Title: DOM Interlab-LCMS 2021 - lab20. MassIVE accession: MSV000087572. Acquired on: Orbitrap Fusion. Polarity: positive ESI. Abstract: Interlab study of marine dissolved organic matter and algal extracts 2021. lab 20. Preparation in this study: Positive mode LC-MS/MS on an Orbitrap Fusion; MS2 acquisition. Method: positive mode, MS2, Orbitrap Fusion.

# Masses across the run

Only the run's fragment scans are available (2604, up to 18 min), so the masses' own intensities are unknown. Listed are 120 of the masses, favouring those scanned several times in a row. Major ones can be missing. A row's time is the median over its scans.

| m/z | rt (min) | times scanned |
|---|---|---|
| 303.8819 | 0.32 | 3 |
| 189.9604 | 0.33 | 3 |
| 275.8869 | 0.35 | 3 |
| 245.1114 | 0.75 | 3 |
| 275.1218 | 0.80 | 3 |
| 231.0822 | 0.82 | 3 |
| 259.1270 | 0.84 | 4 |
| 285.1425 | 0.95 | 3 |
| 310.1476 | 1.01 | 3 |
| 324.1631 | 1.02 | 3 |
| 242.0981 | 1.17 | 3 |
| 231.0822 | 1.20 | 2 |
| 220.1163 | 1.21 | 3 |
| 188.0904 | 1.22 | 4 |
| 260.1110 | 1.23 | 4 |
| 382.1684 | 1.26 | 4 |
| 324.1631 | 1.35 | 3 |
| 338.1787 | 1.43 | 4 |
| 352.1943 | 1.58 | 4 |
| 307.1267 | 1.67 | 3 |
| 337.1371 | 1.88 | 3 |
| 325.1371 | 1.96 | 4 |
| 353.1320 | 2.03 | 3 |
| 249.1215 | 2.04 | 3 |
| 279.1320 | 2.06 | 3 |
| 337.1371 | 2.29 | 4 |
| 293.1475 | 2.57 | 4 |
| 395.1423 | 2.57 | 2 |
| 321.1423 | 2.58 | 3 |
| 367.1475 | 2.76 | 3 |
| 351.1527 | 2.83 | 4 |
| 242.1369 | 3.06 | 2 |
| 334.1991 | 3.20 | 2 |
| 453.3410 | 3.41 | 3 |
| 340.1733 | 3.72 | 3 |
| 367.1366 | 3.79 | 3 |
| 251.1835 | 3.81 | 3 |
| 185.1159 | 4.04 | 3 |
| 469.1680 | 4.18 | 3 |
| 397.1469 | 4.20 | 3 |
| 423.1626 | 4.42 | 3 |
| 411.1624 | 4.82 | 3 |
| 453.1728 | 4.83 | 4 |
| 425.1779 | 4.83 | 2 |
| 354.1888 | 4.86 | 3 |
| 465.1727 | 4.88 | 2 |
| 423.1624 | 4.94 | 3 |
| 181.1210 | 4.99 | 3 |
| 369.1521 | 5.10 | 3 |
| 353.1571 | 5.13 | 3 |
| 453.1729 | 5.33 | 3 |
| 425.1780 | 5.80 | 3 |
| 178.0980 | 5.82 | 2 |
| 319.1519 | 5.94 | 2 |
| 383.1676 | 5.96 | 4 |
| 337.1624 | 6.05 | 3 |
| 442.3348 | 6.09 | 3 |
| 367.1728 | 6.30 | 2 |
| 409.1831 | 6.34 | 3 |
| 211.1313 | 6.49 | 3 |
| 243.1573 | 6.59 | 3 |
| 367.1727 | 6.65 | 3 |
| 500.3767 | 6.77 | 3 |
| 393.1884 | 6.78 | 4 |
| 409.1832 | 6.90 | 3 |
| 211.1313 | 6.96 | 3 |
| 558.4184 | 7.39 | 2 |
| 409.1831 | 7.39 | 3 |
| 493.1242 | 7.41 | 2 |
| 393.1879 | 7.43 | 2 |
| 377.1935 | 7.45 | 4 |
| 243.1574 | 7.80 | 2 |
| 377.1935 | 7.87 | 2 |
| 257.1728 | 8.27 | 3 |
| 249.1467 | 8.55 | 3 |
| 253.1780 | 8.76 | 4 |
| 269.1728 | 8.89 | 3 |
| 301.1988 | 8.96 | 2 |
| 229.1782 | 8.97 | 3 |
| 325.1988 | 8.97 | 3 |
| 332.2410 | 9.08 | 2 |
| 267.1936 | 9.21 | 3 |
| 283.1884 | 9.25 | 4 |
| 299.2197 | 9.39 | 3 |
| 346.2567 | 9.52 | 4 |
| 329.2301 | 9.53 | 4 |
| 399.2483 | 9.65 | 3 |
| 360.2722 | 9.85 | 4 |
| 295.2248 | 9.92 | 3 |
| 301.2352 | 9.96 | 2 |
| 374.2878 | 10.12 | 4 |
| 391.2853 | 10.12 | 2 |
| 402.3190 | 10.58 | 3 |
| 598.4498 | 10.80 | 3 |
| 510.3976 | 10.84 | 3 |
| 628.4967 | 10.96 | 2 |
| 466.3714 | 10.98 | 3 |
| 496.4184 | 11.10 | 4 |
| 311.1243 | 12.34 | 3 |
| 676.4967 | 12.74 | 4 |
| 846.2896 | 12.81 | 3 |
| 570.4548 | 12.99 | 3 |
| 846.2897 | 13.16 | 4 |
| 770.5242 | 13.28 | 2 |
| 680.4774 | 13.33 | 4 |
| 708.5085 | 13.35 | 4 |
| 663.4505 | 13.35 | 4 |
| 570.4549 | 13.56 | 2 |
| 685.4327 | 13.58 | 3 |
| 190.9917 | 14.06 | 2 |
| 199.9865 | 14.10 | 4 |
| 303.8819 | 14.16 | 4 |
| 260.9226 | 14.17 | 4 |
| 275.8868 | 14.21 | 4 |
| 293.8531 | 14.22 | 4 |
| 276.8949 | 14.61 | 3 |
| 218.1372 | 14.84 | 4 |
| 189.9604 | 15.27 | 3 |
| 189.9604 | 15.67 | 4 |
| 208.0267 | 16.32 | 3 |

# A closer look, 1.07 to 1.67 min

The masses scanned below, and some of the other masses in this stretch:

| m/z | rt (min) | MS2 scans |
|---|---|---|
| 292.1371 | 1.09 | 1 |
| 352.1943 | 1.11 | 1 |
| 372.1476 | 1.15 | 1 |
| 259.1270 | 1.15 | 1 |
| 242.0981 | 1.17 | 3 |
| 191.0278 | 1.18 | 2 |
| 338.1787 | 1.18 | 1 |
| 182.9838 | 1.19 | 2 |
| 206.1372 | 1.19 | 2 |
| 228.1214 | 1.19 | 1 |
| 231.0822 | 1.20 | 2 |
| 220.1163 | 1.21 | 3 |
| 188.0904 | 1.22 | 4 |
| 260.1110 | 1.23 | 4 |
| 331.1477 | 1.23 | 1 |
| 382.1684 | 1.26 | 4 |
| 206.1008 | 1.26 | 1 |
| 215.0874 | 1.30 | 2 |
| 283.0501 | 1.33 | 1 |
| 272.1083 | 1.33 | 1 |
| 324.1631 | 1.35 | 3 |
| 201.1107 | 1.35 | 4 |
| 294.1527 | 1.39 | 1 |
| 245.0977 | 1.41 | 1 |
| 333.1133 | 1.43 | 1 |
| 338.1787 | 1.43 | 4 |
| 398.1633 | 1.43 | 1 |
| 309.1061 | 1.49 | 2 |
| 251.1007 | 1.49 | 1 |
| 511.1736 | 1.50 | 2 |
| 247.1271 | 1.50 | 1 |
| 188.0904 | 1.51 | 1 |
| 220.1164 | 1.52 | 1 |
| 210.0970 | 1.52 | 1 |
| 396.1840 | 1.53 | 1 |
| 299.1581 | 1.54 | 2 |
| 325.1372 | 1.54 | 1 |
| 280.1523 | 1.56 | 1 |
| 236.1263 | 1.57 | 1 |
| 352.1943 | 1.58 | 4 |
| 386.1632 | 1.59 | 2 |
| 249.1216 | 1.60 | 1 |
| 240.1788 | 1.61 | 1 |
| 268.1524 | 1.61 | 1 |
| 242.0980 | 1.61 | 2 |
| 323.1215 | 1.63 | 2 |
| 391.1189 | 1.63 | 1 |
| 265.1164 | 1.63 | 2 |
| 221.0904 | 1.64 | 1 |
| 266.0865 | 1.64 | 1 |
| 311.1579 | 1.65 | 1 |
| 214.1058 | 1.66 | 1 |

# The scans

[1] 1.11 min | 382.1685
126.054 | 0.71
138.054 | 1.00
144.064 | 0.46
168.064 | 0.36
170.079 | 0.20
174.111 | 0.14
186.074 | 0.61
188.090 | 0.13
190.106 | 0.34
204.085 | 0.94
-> Tentatively alpha-Fucp-(1->3)-GlcpNAcOMe, COC1OC(CO)C(O)C(OC2OC(C)C(O)C(O)C2O)C1NC(C)=O or a related isomer (C15H27NO10, [M+H]+). Estimated probability 0.51. Likely class: Organooxygen compounds.
Possible structures for C15H27NO10 [M+H]+ (probability): alpha-Fucp-(1->3)-GlcpNAcOMe, COC1OC(CO)C(O)C(OC2OC(C)C(O)C(O)C2O)C1NC(C)=O, p=0.14 | COC1OC(CO)C(OC2OC(C)C(O)C(O)C2O)C(O)C1NC(C)=O, p=0.04 | COC1OC(COC2OC(C)C(O)C(O)C2O)C(O)C(O)C1NC(C)=O, p=0.03 | other, p=0.79
Peaks: 204.085 C8H14NO5+ | 190.106 C8H16NO4+ | 188.090 C8H14NO4+ | 186.074 C8H12NO4+ | 174.111 C8H16NO3+ | 170.079 C8H12NO3+ | 168.064 C8H10NO3+ | 144.064 C6H10NO3+ | 138.054 C7H8NO2+ | 126.054 C6H8NO2+

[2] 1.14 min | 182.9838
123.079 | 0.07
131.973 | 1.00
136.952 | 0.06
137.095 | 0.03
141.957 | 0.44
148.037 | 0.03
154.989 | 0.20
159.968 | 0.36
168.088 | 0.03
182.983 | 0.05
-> Reads as inorganic or metal-containing ion. Estimated probability 0.80.

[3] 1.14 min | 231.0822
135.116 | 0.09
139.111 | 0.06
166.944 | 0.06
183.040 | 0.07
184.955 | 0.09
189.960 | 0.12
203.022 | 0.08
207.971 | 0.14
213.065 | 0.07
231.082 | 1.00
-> Tentative composition C8H16NaO6+. This spectrum alone may not be enough to confirm it.

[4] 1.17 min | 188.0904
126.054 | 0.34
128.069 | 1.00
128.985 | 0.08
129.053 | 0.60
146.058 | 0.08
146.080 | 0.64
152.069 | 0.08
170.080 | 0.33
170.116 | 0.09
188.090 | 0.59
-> Ion formula C8H14NO4+; adduct and structure open. Estimated probability 1.00.
Peaks: 188.090 C8H14NO4+ (precursor) | 170.080 C8H12NO3+ loss of H2O | 152.069 C8H10NO2+ loss of 2 H2O | 146.080 C6H12NO3+ loss of C2H2O | 129.053 C6H9O3+ loss of C2H5NO | 128.069 C6H10NO2+ loss of C2H4O2 | 126.054 C6H8NO2+ loss of C2H6O2

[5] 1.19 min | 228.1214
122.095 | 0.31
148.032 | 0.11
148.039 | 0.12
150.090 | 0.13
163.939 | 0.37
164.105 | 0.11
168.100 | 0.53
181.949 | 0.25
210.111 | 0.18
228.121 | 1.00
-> Ion formula C11H18NO4+; adduct and structure open. Estimated probability 1.00.
Peaks: 228.121 C11H18NO4+ (precursor) | 210.111 C11H16NO3+ loss of H2O | 168.100 C9H14NO2+ loss of C2H4O2 | 164.105 C10H14NO+ loss of CH2O2 + H2O | 150.090 C9H12NO+ loss of C2H6O3 | 148.039 C8H6NO2+ | 122.095 C8H12N+

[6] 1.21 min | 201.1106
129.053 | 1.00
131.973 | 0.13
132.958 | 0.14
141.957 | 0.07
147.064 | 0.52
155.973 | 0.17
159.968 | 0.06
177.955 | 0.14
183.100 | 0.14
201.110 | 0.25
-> C10H17O4+; most likely C10H16O4 as [M+H]+. No structure assigned. Estimated probability 0.85.
Peaks: 201.110 C10H17O4+ (precursor) | 183.100 C10H15O3+ loss of H2O | 147.064 C6H11O4+ loss of C4H6 | 129.053 C6H9O3+ loss of C4H8O

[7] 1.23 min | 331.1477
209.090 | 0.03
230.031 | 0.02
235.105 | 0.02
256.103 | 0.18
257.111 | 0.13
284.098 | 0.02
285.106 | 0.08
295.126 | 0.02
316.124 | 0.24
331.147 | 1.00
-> C14H23N2O7+; most likely C14H22N2O7 as [M+H]+. No structure assigned. Estimated probability 0.97. Likely class: Carboxylic acids and derivatives.
Peaks: 331.147 C14H23N2O7+ (precursor) | 316.124 C13H20N2O7+• | 295.126 C14H19N2O5+ loss of 2 H2O | 285.106 C12H17N2O6+ loss of C2H6O | 257.111 C11H17N2O5+ loss of C3H6O2 | 256.103 C11H16N2O5+• | 235.105 C12H15N2O3+ | 209.090 C10H13N2O3+

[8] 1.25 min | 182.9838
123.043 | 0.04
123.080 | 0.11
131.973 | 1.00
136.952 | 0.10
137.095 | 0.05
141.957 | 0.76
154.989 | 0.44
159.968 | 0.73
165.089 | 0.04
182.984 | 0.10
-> Reads as inorganic or metal-containing ion. Estimated probability 0.80.

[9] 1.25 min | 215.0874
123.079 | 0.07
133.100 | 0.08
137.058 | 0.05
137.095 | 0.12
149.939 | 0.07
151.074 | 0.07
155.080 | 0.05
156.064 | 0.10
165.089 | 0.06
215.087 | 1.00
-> Tentative composition C8H16NaO5+. This spectrum alone may not be enough to confirm it.

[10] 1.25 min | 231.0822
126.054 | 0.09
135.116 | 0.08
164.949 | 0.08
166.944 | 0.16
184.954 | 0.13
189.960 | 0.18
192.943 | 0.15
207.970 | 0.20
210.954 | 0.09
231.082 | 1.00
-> Fragments with one fitting formula: 126.054 C6H8NO2+.

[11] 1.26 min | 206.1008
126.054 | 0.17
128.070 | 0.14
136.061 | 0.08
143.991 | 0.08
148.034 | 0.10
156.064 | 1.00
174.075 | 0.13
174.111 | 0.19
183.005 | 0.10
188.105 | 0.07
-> C8H16NO5+; most likely C8H15NO5 as [M+H]+. No structure assigned. Estimated probability 0.93.
Peaks: 174.075 C7H12NO4+ loss of CH4O | 156.064 C7H10NO3+ | 128.070 C6H10NO2+ loss of C2H6O3 | 126.054 C6H8NO2+

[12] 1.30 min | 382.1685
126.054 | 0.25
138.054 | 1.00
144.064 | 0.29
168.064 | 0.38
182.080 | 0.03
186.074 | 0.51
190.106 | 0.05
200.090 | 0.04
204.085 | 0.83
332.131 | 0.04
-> C15H28NO10+; most likely C15H27NO10 as [M+H]+. No structure assigned. Estimated probability 0.97. Likely class: Organooxygen compounds.
Peaks: 204.085 C8H14NO5+ | 200.090 C9H14NO4+ | 190.106 C8H16NO4+ | 186.074 C8H12NO4+ | 168.064 C8H10NO3+ | 144.064 C6H10NO3+ | 138.054 C7H8NO2+ | 126.054 C6H8NO2+

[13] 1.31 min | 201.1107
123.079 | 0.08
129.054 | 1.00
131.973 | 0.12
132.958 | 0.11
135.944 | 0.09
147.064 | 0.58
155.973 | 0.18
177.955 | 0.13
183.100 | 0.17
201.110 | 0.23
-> C10H17O4+; most likely C10H16O4 as [M+H]+. No structure assigned. Estimated probability 0.85.
Peaks: 201.110 C10H17O4+ (precursor) | 183.100 C10H15O3+ loss of H2O | 147.064 C6H11O4+ loss of C4H6 | 129.054 C6H9O3+ loss of C4H8O | 123.079 C8H11O+ loss of C2H6O3

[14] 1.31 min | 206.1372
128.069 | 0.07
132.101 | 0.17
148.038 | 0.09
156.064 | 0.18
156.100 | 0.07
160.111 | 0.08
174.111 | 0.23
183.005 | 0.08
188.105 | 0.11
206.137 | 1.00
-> C9H20NO4+; most likely C9H19NO4 as [M+H]+. No structure assigned.

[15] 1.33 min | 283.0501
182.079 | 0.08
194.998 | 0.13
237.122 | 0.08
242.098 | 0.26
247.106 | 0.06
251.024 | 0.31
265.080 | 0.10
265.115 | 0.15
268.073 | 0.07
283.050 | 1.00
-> Losses from the precursor: CH4O to 251.024.

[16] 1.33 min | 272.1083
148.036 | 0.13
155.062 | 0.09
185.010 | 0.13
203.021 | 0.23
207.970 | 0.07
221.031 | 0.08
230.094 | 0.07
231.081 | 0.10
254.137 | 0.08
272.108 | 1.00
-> No annotation.

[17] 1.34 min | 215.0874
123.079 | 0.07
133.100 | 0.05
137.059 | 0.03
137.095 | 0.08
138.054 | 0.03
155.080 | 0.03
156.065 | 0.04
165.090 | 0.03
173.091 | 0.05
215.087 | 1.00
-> Fragments with one fitting formula: 173.091 C7H13N2O3+, 156.065 C7H10NO3+, 155.080 C7H11N2O2+, 138.054 C7H8NO2+.

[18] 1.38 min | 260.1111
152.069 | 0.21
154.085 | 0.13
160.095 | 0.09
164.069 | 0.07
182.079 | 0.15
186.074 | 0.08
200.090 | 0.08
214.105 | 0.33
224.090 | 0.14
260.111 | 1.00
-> C11H18NO6+; most likely C11H17NO6 as [M+H]+. No structure assigned. Estimated probability 0.96. Likely class: Carboxylic acids and derivatives.
Peaks: 260.111 C11H18NO6+ (precursor) | 224.090 C11H14NO4+ loss of 2 H2O | 214.105 C10H16NO4+ loss of CH2O2 | 200.090 C9H14NO4+ loss of C2H4O2 | 186.074 C8H12NO4+ loss of C3H6O2 | 182.079 C9H12NO3+ loss of C2H6O3 | 164.069 C9H10NO2+ | 160.095 C7H14NO3+ | 154.085 C8H12NO2+ | 152.069 C8H10NO2+

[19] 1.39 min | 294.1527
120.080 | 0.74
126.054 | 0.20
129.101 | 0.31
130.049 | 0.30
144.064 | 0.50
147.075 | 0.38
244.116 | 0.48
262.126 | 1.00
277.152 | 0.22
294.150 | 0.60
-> C12H24NO7+; most likely C12H23NO7 as [M+H]+. No structure assigned. Estimated probability 0.87.
Peaks: 294.150 C12H24NO7+ (precursor) | 262.126 C11H20NO6+ loss of CH4O | 244.116 C11H18NO5+ | 144.064 C6H10NO3+ | 130.049 C5H8NO3+ | 126.054 C6H8NO2+ | 120.080 C8H10N+

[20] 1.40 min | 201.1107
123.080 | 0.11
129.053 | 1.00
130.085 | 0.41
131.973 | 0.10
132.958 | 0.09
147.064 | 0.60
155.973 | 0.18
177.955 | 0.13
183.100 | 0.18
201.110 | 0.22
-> C10H17O4+; most likely C10H16O4 as [M+H]+. No structure assigned. Estimated probability 0.83.
Peaks: 201.110 C10H17O4+ (precursor) | 183.100 C10H15O3+ loss of H2O | 147.064 C6H11O4+ loss of C4H6 | 129.053 C6H9O3+ loss of C4H8O | 123.080 C8H11O+ loss of C2H6O3

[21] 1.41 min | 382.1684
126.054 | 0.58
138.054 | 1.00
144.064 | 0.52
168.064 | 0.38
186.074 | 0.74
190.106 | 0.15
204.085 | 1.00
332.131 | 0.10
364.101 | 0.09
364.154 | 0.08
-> Tentatively alpha-Fucp-(1->3)-GlcpNAcOMe, COC1OC(CO)C(O)C(OC2OC(C)C(O)C(O)C2O)C1NC(C)=O or a related isomer (C15H27NO10, [M+H]+). Estimated probability 0.51. Likely class: Organooxygen compounds.
Possible structures for C15H27NO10 [M+H]+ (probability): alpha-Fucp-(1->3)-GlcpNAcOMe, COC1OC(CO)C(O)C(OC2OC(C)C(O)C(O)C2O)C1NC(C)=O, p=0.14 | COC1OC(CO)C(OC2OC(C)C(O)C(O)C2O)C(O)C1NC(C)=O, p=0.04 | COC1OC(COC2OC(C)C(O)C(O)C2O)C(O)C(O)C1NC(C)=O, p=0.03 | other, p=0.79
Peaks: 332.131 C14H22NO8+ | 204.085 C8H14NO5+ | 190.106 C8H16NO4+ | 186.074 C8H12NO4+ | 168.064 C8H10NO3+ | 144.064 C6H10NO3+ | 138.054 C7H8NO2+ | 126.054 C6H8NO2+

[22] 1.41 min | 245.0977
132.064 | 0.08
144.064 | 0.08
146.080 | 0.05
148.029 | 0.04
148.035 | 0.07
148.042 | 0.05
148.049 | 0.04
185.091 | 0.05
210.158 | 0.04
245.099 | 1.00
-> Tentative composition C9H18NaO6+. This spectrum alone may not be enough to confirm it.

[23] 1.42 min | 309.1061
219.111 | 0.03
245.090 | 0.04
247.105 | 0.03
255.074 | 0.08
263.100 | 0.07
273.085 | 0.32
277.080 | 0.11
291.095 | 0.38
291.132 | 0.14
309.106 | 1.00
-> C14H17N2O6+; most likely C14H16N2O6 as [M+H]+. No structure assigned. Estimated probability 0.86.
Peaks: 309.106 C14H17N2O6+ (precursor) | 291.095 C14H15N2O5+ loss of H2O | 277.080 C13H13N2O5+ loss of CH4O | 273.085 C14H13N2O4+ loss of 2 H2O | 263.100 C13H15N2O4+ loss of CH2O2 | 255.074 C14H11N2O3+ loss of 3 H2O | 247.105 C13H15N2O3+ loss of CH2O3 | 245.090 C13H13N2O3+ loss of CH2O2 + H2O | 219.111 C12H15N2O2+ loss of C2H2O4

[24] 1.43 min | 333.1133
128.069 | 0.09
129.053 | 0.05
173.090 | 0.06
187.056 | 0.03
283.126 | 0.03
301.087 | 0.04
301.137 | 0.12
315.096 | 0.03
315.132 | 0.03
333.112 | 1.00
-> Losses from the precursor: CH4O to 301.087, C6H10O4 to 187.056. Fragments with one fitting formula: 173.090 C7H13N2O3+, 129.053 C6H9O3+, 128.069 C6H10NO2+.

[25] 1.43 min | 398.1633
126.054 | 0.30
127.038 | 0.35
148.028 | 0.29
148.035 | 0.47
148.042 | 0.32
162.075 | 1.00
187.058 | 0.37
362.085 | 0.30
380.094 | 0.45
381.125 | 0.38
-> Fragments with one fitting formula: 162.075 C6H12NO4+, 127.038 C6H7O3+, 126.054 C6H8NO2+.

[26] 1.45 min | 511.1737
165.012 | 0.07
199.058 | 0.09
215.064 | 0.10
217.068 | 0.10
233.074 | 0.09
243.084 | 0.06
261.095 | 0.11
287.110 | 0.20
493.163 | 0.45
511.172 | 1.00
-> Tentative composition C19H31N2O14+. This scan alone may not settle the call. Estimated probability 0.72.
Peaks: 511.172 C19H31N2O14+ (precursor) | 493.163 C19H29N2O13+ loss of H2O | 287.110 C13H19O7+ | 261.095 C11H17O7+ | 243.084 C11H15O6+ | 233.074 C8H13N2O6+ | 217.068 C9H13O6+ | 215.064 C8H11N2O5+ | 199.058 C9H11O5+ | 165.012 C3H5N2O6+

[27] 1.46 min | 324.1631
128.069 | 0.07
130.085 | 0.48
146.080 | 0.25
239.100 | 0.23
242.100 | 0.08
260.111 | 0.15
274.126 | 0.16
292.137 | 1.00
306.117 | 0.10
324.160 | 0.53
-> Ion formula C13H26NO8+; adduct and structure open. Estimated probability 1.00. Likely class: Organooxygen compounds.
Peaks: 324.160 C13H26NO8+ (precursor) | 292.137 C12H22NO7+ loss of CH4O | 274.126 C12H20NO6+ | 260.111 C11H18NO6+ | 242.100 C11H16NO5+ | 146.080 C6H12NO3+ | 130.085 C6H12NO2+ | 128.069 C6H10NO2+

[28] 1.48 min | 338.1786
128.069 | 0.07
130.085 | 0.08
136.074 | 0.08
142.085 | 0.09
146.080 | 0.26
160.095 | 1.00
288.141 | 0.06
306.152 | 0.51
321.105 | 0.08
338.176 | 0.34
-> Ion formula C14H28NO8+; adduct and structure open. Estimated probability 0.97. Likely class: Organooxygen compounds. This scan alone may not settle the call.
Peaks: 338.176 C14H28NO8+ (precursor) | 306.152 C13H24NO7+ loss of CH4O | 288.141 C13H22NO6+ | 160.095 C7H14NO3+ | 146.080 C6H12NO3+ | 142.085 C7H12NO2+ | 136.074 C8H10NO+ | 130.085 C6H12NO2+ | 128.069 C6H10NO2+

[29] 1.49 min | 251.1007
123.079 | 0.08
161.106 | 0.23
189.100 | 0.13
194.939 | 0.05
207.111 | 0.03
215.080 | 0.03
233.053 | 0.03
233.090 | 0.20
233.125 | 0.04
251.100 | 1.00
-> Ion formula C12H15N2O4+; adduct and structure open. Estimated probability 1.00.
Peaks: 251.100 C12H15N2O4+ (precursor) | 233.090 C12H13N2O3+ loss of H2O | 215.080 C12H11N2O2+ loss of 2 H2O | 207.111 C11H15N2O2+ loss of CO2 | 189.100 C11H13N2O+ loss of CH2O3 | 161.106 C10H13N2+ loss of C2H2O4 | 123.079 C8H11O+

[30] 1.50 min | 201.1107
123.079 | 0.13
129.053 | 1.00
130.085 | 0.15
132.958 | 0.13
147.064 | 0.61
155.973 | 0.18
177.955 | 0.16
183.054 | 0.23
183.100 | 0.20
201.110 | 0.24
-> Ion formula C10H17O4+; adduct and structure open. Estimated probability 0.98.
Peaks: 201.110 C10H17O4+ (precursor) | 183.100 C10H15O3+ loss of H2O | 147.064 C6H11O4+ loss of C4H6 | 129.053 C6H9O3+ loss of C4H8O | 123.079 C8H11O+ loss of C2H6O3

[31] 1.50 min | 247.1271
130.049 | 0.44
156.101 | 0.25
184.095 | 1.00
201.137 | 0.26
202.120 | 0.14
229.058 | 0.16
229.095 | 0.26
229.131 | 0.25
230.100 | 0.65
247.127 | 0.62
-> Ion formula C10H19N2O5+; adduct and structure open. Estimated probability 0.97. Likely class: Carboxylic acids and derivatives.
Possible structures for C10H18N2O5 [M+H]+ (probability): gamma-glutamylvaline, CC(C)C(NC(=O)CCC(N)C(=O)O)C(=O)O, p=0.18 | 2-amino-5-[[(1S)-1-carboxybutyl]amino]-5-oxopentanoic acid, CCCC(NC(=O)CCC(N)C(=O)O)C(=O)O, p=0.03 | other, p=0.79
Peaks: 247.127 C10H19N2O5+ (precursor) | 230.100 C10H16NO5+ loss of NH3 | 184.095 C9H14NO3+ loss of CH5NO2 | 156.101 C8H14NO2+ loss of C2H5NO3 | 130.049 C5H8NO3+

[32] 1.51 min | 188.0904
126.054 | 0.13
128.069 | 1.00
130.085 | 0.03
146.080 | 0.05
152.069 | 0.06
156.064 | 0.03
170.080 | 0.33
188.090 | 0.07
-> Ion formula C8H14NO4+; adduct and structure open. Estimated probability 1.00.
Peaks: 188.090 C8H14NO4+ (precursor) | 170.080 C8H12NO3+ loss of H2O | 152.069 C8H10NO2+ loss of 2 H2O | 146.080 C6H12NO3+ loss of C2H2O | 128.069 C6H10NO2+ loss of C2H4O2 | 126.054 C6H8NO2+ loss of C2H6O2

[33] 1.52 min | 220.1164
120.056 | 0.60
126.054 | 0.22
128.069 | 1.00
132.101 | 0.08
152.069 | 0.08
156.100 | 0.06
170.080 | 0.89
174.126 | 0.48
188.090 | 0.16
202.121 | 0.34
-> C9H18NO5+; most likely C9H17NO5 as [M+H]+. No structure assigned. Estimated probability 0.96.
Peaks: 188.090 C8H14NO4+ loss of CH4O | 170.080 C8H12NO3+ | 156.100 C8H14NO2+ loss of CH2O2 + H2O | 152.069 C8H10NO2+ | 132.101 C6H14NO2+ loss of C3H4O3 | 128.069 C6H10NO2+ loss of C3H8O3 | 126.054 C6H8NO2+ | 120.056 C8H8O+•

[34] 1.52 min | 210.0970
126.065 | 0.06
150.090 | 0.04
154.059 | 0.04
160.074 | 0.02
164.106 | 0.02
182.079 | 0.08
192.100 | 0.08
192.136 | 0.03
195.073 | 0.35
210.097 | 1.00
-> C8H12N5O2+; most likely C8H11N5O2 as [M+H]+. No structure assigned. Estimated probability 0.94.
Peaks: 210.097 C8H12N5O2+ (precursor) | 195.073 C7H9N5O2+• | 154.059 C6H8N3O2+ loss of C2H4N2 | 126.065 C5H8N3O+ loss of C3H4N2O

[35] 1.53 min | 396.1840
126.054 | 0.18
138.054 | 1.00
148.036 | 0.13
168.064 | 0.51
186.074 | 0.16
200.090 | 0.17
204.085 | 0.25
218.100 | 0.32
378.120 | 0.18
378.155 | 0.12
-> C16H30NO10+; most likely C16H29NO10 as [M+H]+. No structure assigned. Estimated probability 0.93. Likely class: Organooxygen compounds.
Peaks: 218.100 C9H16NO5+ | 204.085 C8H14NO5+ | 200.090 C9H14NO4+ | 186.074 C8H12NO4+ | 168.064 C8H10NO3+ | 138.054 C7H8NO2+ | 126.054 C6H8NO2+

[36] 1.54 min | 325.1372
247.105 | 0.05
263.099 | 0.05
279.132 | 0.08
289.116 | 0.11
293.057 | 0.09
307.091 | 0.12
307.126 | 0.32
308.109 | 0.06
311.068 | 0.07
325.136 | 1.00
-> C15H21N2O6+; most likely C15H20N2O6 as [M+H]+. No structure assigned. Estimated probability 0.76.
Peaks: 325.136 C15H21N2O6+ (precursor) | 308.109 C15H18NO6+ loss of NH3 | 307.126 C15H19N2O5+ loss of H2O | 289.116 C15H17N2O4+ loss of 2 H2O | 279.132 C14H19N2O4+ loss of CH2O2

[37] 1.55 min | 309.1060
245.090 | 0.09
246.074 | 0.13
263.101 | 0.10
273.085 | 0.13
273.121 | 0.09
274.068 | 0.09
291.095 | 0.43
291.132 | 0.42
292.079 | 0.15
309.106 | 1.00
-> Ion formula C14H17N2O6+; adduct and structure open. Estimated probability 1.00.
Peaks: 309.106 C14H17N2O6+ (precursor) | 292.079 C14H14NO6+ loss of NH3 | 291.095 C14H15N2O5+ loss of H2O | 274.068 C14H12NO5+ loss of H2O + NH3 | 273.085 C14H13N2O4+ loss of 2 H2O | 263.101 C13H15N2O4+ loss of CH2O2 | 246.074 C13H12NO4+ loss of CH5NO2 | 245.090 C13H13N2O3+ loss of CH2O2 + H2O

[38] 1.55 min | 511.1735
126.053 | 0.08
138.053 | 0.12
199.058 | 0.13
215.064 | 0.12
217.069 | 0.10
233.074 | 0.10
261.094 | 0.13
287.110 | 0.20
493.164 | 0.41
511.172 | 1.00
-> Tentative composition C19H31N2O14+. Estimated probability 0.74.
Peaks: 511.172 C19H31N2O14+ (precursor) | 493.164 C19H29N2O13+ loss of H2O | 287.110 C13H19O7+ | 261.094 C11H17O7+ | 233.074 C8H13N2O6+ | 217.069 C9H13O6+ | 215.064 C8H11N2O5+ | 199.058 C9H11O5+ | 138.053 C7H8NO2+ | 126.053 C6H8NO2+

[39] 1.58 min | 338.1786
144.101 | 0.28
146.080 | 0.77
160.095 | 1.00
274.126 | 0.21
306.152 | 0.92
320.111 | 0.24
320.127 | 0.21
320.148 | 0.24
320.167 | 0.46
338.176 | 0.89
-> Ion formula C14H28NO8+; adduct and structure open. Estimated probability 0.97. Likely class: Organooxygen compounds. This scan alone may not settle the call.
Peaks: 338.176 C14H28NO8+ (precursor) | 320.167 C14H26NO7+ loss of H2O | 306.152 C13H24NO7+ loss of CH4O | 274.126 C12H20NO6+ | 160.095 C7H14NO3+ | 146.080 C6H12NO3+ | 144.101 C7H14NO2+

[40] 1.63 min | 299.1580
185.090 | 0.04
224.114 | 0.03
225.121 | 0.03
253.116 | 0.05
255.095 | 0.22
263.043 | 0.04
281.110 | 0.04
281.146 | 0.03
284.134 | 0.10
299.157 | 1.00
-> C14H23N2O5+; most likely C14H22N2O5 as [M+H]+. No structure assigned. Estimated probability 0.92.
Peaks: 299.157 C14H23N2O5+ (precursor) | 284.134 C13H20N2O5+• | 281.146 C14H21N2O4+ loss of H2O | 255.095 C11H15N2O5+ loss of C3H8 | 253.116 C12H17N2O4+ loss of C2H6O | 225.121 C11H17N2O3+ loss of C3H6O2 | 224.114 C11H16N2O3+• | 185.090 C8H13N2O3+

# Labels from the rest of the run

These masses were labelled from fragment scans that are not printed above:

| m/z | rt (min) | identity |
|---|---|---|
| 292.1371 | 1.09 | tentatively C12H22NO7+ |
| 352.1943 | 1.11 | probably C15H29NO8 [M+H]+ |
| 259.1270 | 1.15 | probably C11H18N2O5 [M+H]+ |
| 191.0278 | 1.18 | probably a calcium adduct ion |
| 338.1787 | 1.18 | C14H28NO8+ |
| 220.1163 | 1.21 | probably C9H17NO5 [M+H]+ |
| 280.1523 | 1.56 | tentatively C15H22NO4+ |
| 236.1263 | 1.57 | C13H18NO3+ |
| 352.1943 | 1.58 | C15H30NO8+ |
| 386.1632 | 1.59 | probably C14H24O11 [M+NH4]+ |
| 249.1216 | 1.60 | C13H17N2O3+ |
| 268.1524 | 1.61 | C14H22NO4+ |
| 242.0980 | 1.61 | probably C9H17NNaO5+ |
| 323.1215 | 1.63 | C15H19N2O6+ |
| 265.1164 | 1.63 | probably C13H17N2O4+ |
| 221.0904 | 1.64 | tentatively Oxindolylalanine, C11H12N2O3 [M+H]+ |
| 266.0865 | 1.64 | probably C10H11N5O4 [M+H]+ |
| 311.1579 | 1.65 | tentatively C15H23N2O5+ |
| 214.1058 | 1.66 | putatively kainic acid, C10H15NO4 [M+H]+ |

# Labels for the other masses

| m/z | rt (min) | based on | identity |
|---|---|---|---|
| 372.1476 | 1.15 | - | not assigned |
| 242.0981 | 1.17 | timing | probably [M+Na]+ of the molecule that gives 220.1163 (C9H17NO5) |
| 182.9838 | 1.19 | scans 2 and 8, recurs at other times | probably an inorganic or metal-containing ion (perhaps background, or a peak's tail) |
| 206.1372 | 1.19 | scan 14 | probably C9H19NO4 [M+H]+ |
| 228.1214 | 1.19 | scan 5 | C11H18NO4+ |
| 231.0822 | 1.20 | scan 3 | tentatively C8H16NaO6+ |
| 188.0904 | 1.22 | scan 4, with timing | probably [M+H-H2O]+ of the molecule that gives 206.1008 (C8H15NO5) |
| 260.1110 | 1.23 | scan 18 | probably C11H17NO6 [M+H]+ |
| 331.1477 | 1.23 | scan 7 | probably C14H22N2O7 [M+H]+ |
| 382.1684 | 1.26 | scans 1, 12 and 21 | tentatively alpha-Fucp-(1->3)-GlcpNAcOMe or an isomer, C15H27NO10 [M+H]+ |
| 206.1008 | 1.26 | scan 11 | probably C8H15NO5 [M+H]+ |
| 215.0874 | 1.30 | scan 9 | tentatively C8H16NaO5+ |
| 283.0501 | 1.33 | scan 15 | not assigned |
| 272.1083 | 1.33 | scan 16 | not assigned |
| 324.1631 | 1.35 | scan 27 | C13H26NO8+ |
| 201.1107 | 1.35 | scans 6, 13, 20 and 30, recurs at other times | probably C10H16O4 [M+H]+ (perhaps background, or a peak's tail) |
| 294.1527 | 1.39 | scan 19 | probably C12H23NO7 [M+H]+ |
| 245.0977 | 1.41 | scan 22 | tentatively C9H18NaO6+ |
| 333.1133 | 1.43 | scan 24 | not assigned |
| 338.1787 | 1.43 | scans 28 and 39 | probably C14H28NO8+ |
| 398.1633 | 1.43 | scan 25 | not assigned |
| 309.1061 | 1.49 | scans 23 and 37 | probably C14H16N2O6 [M+H]+ |
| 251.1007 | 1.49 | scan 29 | C12H15N2O4+ |
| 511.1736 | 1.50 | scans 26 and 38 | tentatively C19H31N2O14+ |
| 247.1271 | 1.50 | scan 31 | C10H19N2O5+ |
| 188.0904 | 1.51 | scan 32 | C8H14NO4+ |
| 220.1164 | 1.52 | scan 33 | probably C9H17NO5 [M+H]+ |
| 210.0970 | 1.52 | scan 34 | probably C8H11N5O2 [M+H]+ |
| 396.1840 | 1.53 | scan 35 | probably C16H29NO10 [M+H]+ |
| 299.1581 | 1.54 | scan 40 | probably C14H22N2O5 [M+H]+ |
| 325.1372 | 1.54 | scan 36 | probably C15H20N2O6 [M+H]+ |
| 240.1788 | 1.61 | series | probably an ethoxylated polymer, in a series 44.026 Da apart in neutral mass |
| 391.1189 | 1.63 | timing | probably [M+Na]+ of the molecule that gives 386.1632 (C14H24O11) |

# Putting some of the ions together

- At 1.21 min, 2 masses probably come from one molecule, C9H17NO5: 220.1163 [M+H]+ and 242.0981 [M+Na]+.
- At 1.26 min, 2 masses probably come from one molecule, C8H15NO5: 206.1008 [M+H]+ and 188.0904 [M+H-H2O]+.
- At 1.59 min, 2 masses probably come from one molecule, C14H24O11: 386.1632 [M+NH4]+ and 391.1189 [M+Na]+.